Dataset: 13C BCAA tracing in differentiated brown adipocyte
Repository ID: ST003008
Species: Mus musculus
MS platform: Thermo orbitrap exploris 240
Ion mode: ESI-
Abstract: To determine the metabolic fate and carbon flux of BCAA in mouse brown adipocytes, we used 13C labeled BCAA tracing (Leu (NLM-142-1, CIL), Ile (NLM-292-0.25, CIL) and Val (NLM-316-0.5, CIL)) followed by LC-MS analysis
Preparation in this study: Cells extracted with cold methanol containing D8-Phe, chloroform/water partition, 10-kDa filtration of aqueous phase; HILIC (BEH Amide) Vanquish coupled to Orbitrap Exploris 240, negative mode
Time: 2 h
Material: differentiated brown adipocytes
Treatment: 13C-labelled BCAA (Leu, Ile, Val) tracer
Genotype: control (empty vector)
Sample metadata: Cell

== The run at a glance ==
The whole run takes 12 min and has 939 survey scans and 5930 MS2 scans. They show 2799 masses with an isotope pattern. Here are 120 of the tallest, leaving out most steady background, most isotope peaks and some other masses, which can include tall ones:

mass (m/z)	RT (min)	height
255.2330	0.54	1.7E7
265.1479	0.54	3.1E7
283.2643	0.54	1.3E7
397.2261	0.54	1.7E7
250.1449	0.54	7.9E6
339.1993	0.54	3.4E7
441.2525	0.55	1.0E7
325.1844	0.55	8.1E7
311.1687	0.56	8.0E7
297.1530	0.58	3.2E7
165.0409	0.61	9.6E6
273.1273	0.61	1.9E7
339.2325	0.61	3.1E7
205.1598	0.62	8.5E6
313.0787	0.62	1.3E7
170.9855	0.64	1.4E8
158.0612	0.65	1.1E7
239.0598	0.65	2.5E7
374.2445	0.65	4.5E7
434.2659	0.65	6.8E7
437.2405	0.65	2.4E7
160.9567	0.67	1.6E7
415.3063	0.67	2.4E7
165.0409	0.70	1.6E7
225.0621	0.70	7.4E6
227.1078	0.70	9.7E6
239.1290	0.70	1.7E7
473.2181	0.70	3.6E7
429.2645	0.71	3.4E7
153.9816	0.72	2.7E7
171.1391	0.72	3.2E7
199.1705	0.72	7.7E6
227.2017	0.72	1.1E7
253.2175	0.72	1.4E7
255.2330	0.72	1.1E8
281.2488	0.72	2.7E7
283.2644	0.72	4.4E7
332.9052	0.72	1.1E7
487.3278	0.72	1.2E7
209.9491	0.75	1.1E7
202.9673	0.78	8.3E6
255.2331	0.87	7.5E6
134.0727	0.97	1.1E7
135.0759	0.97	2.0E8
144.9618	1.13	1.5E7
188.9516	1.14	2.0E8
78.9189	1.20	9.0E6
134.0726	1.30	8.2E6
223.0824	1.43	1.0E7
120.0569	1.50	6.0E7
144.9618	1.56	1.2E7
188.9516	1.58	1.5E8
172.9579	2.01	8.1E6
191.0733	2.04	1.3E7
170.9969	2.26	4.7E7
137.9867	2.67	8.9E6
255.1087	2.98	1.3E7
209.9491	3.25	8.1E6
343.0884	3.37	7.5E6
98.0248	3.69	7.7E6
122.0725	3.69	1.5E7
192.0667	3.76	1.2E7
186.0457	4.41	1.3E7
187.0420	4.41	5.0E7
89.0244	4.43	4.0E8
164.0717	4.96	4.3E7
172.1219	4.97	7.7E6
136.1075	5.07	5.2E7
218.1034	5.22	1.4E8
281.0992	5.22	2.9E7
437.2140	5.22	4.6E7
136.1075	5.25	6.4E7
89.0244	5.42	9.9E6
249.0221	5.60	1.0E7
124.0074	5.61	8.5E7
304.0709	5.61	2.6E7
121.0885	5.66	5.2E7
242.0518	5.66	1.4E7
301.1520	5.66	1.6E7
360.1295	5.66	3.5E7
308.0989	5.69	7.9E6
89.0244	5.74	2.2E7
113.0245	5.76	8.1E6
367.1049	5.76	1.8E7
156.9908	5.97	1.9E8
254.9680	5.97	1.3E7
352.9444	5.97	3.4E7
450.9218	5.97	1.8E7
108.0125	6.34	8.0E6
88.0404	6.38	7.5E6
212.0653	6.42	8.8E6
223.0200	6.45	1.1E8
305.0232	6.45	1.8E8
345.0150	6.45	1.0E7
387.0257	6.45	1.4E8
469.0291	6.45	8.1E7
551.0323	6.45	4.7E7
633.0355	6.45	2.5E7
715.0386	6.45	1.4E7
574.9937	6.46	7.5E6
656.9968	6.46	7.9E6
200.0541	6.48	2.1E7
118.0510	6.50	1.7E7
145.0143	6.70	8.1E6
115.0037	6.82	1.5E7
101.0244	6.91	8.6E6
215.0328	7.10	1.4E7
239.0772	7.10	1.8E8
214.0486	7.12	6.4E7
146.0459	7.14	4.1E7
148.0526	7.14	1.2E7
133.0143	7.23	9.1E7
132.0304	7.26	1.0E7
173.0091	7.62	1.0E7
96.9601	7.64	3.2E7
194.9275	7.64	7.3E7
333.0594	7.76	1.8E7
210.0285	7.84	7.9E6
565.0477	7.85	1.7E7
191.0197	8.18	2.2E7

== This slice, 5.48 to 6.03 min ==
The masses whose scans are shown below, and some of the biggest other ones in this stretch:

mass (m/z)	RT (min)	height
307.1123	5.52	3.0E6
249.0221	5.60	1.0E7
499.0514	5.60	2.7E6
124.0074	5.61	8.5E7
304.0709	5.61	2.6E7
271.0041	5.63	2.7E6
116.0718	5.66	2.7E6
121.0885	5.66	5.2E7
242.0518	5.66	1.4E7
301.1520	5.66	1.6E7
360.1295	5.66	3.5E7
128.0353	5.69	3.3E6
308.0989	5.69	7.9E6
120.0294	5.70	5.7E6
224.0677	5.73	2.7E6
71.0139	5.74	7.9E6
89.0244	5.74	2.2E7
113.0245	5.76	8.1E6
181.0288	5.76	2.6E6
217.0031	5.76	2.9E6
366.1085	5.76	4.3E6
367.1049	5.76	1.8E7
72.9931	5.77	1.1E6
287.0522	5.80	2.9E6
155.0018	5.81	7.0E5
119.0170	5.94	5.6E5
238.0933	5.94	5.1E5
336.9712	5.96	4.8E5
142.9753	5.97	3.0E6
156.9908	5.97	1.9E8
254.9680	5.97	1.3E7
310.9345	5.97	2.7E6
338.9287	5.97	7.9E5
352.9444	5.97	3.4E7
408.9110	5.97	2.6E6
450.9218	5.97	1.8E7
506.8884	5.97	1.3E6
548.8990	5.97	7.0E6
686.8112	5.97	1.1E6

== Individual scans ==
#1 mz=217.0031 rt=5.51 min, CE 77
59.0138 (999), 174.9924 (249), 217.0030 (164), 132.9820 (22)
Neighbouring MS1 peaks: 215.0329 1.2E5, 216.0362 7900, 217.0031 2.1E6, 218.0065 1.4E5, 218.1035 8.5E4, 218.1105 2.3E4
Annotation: Precursor loses C2H2O to 174.9924. Fragments with one fitting formula: 59.0138 C2H3O2-.

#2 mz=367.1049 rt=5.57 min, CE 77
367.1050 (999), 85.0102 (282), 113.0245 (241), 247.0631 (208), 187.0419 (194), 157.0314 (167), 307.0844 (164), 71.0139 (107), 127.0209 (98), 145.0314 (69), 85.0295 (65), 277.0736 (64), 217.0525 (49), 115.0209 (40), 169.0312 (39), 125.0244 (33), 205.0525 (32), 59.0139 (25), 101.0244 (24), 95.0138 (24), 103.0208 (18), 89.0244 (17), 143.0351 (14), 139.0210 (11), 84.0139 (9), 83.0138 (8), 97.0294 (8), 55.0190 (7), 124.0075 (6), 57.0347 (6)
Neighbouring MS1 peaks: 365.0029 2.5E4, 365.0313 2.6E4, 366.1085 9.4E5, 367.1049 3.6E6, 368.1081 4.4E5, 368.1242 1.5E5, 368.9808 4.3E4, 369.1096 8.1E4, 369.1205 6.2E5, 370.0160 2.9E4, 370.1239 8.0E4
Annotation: Precursor loses C2H4O2 to 307.0844, C6H10O5 to 205.0525, C6H12O6 to 187.0419. Fragments with one fitting formula: 125.0244 C6H5O3-, 113.0245 C5H5O3-, 101.0244 C4H5O3-, 95.0138 C5H3O2-, 89.0244 C3H5O3-, 85.0295 C4H5O2-, 71.0139 C3H3O2-, 59.0139 C2H3O2-. Commonly read as 113.0245 (hexuronic acid or hexose fragment), though other structures fit.

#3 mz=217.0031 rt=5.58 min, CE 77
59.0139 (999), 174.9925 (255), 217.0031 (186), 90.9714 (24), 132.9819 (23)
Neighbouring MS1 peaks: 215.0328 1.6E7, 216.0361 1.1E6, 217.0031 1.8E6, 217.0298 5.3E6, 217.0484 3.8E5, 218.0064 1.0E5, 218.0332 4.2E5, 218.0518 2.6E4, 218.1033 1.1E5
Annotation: Candidate ion formulas, none certain: C4H11O6P2- 0.08. Fragments with one fitting formula: 59.0139 C2H3O2-. The spectrum may be mixed.

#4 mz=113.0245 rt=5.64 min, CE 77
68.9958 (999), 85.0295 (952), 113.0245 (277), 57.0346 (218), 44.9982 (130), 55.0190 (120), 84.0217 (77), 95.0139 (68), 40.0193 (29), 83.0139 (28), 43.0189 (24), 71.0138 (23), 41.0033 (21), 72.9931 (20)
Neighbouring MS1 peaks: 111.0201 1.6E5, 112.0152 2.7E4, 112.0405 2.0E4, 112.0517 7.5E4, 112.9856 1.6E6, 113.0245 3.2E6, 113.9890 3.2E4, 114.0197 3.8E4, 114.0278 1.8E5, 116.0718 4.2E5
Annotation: Likely formula C5H6O3 ([M-H]-, ion C5H5O3-). Confidence 0.97.
Assigned peaks:
- 113.0245 = C5H5O3- (precursor)
- 95.0139 = C5H3O2- (H2O lost)
- 85.0295 = C4H5O2- (CO lost)
- 57.0346 = C3H5O- (C2O2 lost)
- 55.0190 = C3H3O- (C2H2O2 lost)
- 44.9982 = CHO2- (C4H4O lost)
Chance of each structure for C5H6O3 [M-H]-:
- 0.37 CC1=C(O)C(=O)CO1
- 0.12 2-hydroxypent-2-enedial, O=CCC=C(O)C=O
- 0.04 2-hydroxy-5-methylfuran-3-one, CC1=CC(=O)C(O)O1
- 0.47 something else

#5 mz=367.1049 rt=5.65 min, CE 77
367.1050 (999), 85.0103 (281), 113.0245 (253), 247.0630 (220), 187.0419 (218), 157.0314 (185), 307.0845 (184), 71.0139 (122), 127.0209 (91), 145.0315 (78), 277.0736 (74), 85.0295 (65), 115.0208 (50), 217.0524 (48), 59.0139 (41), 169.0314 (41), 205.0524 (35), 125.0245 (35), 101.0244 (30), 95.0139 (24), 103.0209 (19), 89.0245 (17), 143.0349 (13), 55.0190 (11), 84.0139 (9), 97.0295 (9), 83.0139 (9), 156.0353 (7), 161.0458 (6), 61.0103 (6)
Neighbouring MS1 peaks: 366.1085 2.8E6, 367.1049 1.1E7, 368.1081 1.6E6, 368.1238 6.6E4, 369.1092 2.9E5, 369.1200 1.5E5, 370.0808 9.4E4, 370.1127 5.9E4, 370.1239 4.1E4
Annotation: Precursor loses C2H4O2 to 307.0845, C6H10O5 to 205.0524, C6H12O6 to 187.0419. Fragments with one fitting formula: 125.0245 C6H5O3-, 113.0245 C5H5O3-, 101.0244 C4H5O3-, 95.0139 C5H3O2-, 89.0245 C3H5O3-, 85.0295 C4H5O2-, 71.0139 C3H3O2-, 59.0139 C2H3O2-. Commonly read as 113.0245 (hexuronic acid or hexose fragment), though other structures fit.

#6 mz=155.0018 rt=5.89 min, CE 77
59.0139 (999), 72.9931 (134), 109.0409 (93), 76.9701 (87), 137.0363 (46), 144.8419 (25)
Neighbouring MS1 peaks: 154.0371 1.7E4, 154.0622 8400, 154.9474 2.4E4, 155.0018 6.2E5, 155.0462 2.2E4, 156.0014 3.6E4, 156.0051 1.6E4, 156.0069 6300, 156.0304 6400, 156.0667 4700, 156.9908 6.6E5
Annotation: Tentative composition C3H7O5S-. A better scan would help confirm this. Confidence 0.70.
Assigned peaks:
- 76.9701 = CHO2S- (C2H6O3 lost)
- 72.9931 = C2HO3-
- 59.0139 = C2H3O2- (CH4O3S lost)

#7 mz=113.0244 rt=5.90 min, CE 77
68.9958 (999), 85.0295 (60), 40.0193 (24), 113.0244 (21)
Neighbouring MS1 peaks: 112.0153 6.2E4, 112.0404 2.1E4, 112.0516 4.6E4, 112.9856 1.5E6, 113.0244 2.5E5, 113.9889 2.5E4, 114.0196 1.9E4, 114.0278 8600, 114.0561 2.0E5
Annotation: Likely formula C5H6O3 ([M-H]-, ion C5H5O3-). Some main peaks are unassigned, so the spectrum may be mixed. The spectrum may be mixed.

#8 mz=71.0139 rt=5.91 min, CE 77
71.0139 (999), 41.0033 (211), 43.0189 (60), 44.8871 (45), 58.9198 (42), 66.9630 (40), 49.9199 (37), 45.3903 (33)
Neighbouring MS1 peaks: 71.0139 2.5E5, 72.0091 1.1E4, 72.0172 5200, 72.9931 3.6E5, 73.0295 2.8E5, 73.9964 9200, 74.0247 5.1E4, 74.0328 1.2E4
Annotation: Ion formula C3H3O2-; adduct and structure open. Confidence 1.00.
Assigned peaks:
- 71.0139 = C3H3O2- (precursor)
- 43.0189 = C2H3O- (CO lost)
- 41.0033 = C2HO- (CH2O lost)

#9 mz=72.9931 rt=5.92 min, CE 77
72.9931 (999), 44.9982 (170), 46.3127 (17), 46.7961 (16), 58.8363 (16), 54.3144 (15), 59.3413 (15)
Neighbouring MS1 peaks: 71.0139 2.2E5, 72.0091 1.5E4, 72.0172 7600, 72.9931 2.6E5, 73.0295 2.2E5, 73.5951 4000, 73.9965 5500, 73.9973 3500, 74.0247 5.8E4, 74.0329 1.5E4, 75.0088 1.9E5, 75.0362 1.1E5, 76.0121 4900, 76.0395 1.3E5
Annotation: Ion formula C2HO3-; adduct and structure open. A better scan would help confirm this. Confidence 0.98.
Assigned peaks:
- 72.9931 = C2HO3- (precursor)
- 44.9982 = CHO2- (CO lost)
Chance of each structure for C2H2O3 [M-H]-:
- 0.19 glyoxylate, O=CC(=O)O
- 0.81 something else

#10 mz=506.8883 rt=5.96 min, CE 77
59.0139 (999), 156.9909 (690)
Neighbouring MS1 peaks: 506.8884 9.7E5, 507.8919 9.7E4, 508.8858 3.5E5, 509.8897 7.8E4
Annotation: Probably not a sample metabolite as such: salt cluster ion, C4H6O13F6P2Na3-. Confidence 0.78.

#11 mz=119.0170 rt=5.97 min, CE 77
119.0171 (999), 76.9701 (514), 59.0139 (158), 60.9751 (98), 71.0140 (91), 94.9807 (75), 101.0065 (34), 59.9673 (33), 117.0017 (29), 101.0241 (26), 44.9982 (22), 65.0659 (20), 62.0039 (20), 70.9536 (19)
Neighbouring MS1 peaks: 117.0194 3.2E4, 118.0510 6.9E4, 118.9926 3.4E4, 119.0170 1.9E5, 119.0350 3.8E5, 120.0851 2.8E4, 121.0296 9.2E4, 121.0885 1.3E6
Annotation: Reads as inorganic or metal-containing ion. A better scan would help confirm this. Confidence 0.78. The spectrum may be mixed.

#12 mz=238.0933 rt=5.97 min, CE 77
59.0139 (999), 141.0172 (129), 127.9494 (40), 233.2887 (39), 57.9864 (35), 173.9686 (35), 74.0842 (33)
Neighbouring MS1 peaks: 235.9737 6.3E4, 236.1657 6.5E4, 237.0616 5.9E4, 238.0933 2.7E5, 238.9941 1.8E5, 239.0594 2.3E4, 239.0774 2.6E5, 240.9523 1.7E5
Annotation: Likely formula C8H17NO7 ([M-H]-, ion C8H16NO7-). Confidence 0.83.
Assigned peaks:
- 59.0139 = C2H3O2- (C6H13NO5 lost)

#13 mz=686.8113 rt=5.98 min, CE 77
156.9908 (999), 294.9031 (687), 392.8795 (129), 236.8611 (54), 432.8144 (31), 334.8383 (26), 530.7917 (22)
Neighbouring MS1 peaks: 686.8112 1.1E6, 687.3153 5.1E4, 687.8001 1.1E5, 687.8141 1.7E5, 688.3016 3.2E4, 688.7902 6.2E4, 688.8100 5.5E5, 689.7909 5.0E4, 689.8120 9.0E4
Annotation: Reads as inorganic or metal-containing ion. Confidence 0.80.

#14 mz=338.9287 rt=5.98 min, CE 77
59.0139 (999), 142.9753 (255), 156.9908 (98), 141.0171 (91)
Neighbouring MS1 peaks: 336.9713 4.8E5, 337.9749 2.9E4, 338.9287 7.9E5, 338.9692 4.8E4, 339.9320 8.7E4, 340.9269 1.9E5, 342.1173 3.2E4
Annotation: Probably not a sample metabolite as such: salt cluster ion, C5H10O10PK2-. Confidence 0.94.

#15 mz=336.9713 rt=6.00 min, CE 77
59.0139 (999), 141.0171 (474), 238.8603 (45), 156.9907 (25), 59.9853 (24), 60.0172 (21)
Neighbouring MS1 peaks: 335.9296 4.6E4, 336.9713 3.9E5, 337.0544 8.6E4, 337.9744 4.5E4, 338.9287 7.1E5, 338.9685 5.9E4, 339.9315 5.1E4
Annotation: Probably not a sample metabolite as such: salt cluster ion, C6H12O10PNaK-. Confidence 0.83.

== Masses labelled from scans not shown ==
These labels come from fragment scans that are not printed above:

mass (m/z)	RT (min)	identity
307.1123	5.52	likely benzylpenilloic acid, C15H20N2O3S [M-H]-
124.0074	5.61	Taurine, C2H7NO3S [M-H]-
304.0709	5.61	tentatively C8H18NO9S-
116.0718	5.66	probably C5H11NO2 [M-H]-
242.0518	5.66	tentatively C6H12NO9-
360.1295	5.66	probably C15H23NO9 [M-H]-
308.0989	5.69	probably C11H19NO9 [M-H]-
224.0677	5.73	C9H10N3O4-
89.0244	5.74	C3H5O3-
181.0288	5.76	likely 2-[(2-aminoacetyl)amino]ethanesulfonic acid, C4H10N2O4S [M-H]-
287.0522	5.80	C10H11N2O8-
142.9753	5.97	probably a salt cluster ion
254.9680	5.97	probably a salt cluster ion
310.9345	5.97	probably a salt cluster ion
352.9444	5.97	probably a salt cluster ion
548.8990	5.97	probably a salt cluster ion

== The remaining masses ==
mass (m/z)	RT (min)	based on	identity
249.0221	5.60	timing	probably [2M-H]- of the molecule that gives 124.0074 (Taurine)
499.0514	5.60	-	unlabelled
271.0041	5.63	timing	probably [2M+Na-2H]- of the molecule that gives 124.0074 (Taurine)
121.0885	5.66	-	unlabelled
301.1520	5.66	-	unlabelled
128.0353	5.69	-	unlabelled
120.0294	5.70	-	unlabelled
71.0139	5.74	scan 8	C3H3O2-
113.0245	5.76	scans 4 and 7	probably C5H6O3 [M-H]-
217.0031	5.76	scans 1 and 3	unlabelled
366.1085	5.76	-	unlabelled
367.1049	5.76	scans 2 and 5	unlabelled
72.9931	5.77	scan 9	probably C2HO3-
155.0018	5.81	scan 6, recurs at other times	tentatively C3H7O5S- (perhaps background, or a peak's tail)
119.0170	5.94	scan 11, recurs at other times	probably an inorganic or metal-containing ion (perhaps background, or a peak's tail)
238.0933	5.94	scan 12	probably C8H17NO7 [M-H]-
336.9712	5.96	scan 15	probably a salt cluster ion
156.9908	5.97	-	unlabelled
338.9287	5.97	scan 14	probably a salt cluster ion
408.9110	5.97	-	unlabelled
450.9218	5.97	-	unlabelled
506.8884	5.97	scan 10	probably a salt cluster ion
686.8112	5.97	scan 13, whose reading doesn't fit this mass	unlabelled

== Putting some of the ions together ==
- At 5.61 min, 3 masses probably come from one molecule, Taurine (C2H7NO3S): 124.0074 [M-H]-, 249.0221 [2M-H]- and 271.0041 [2M+Na-2H]-.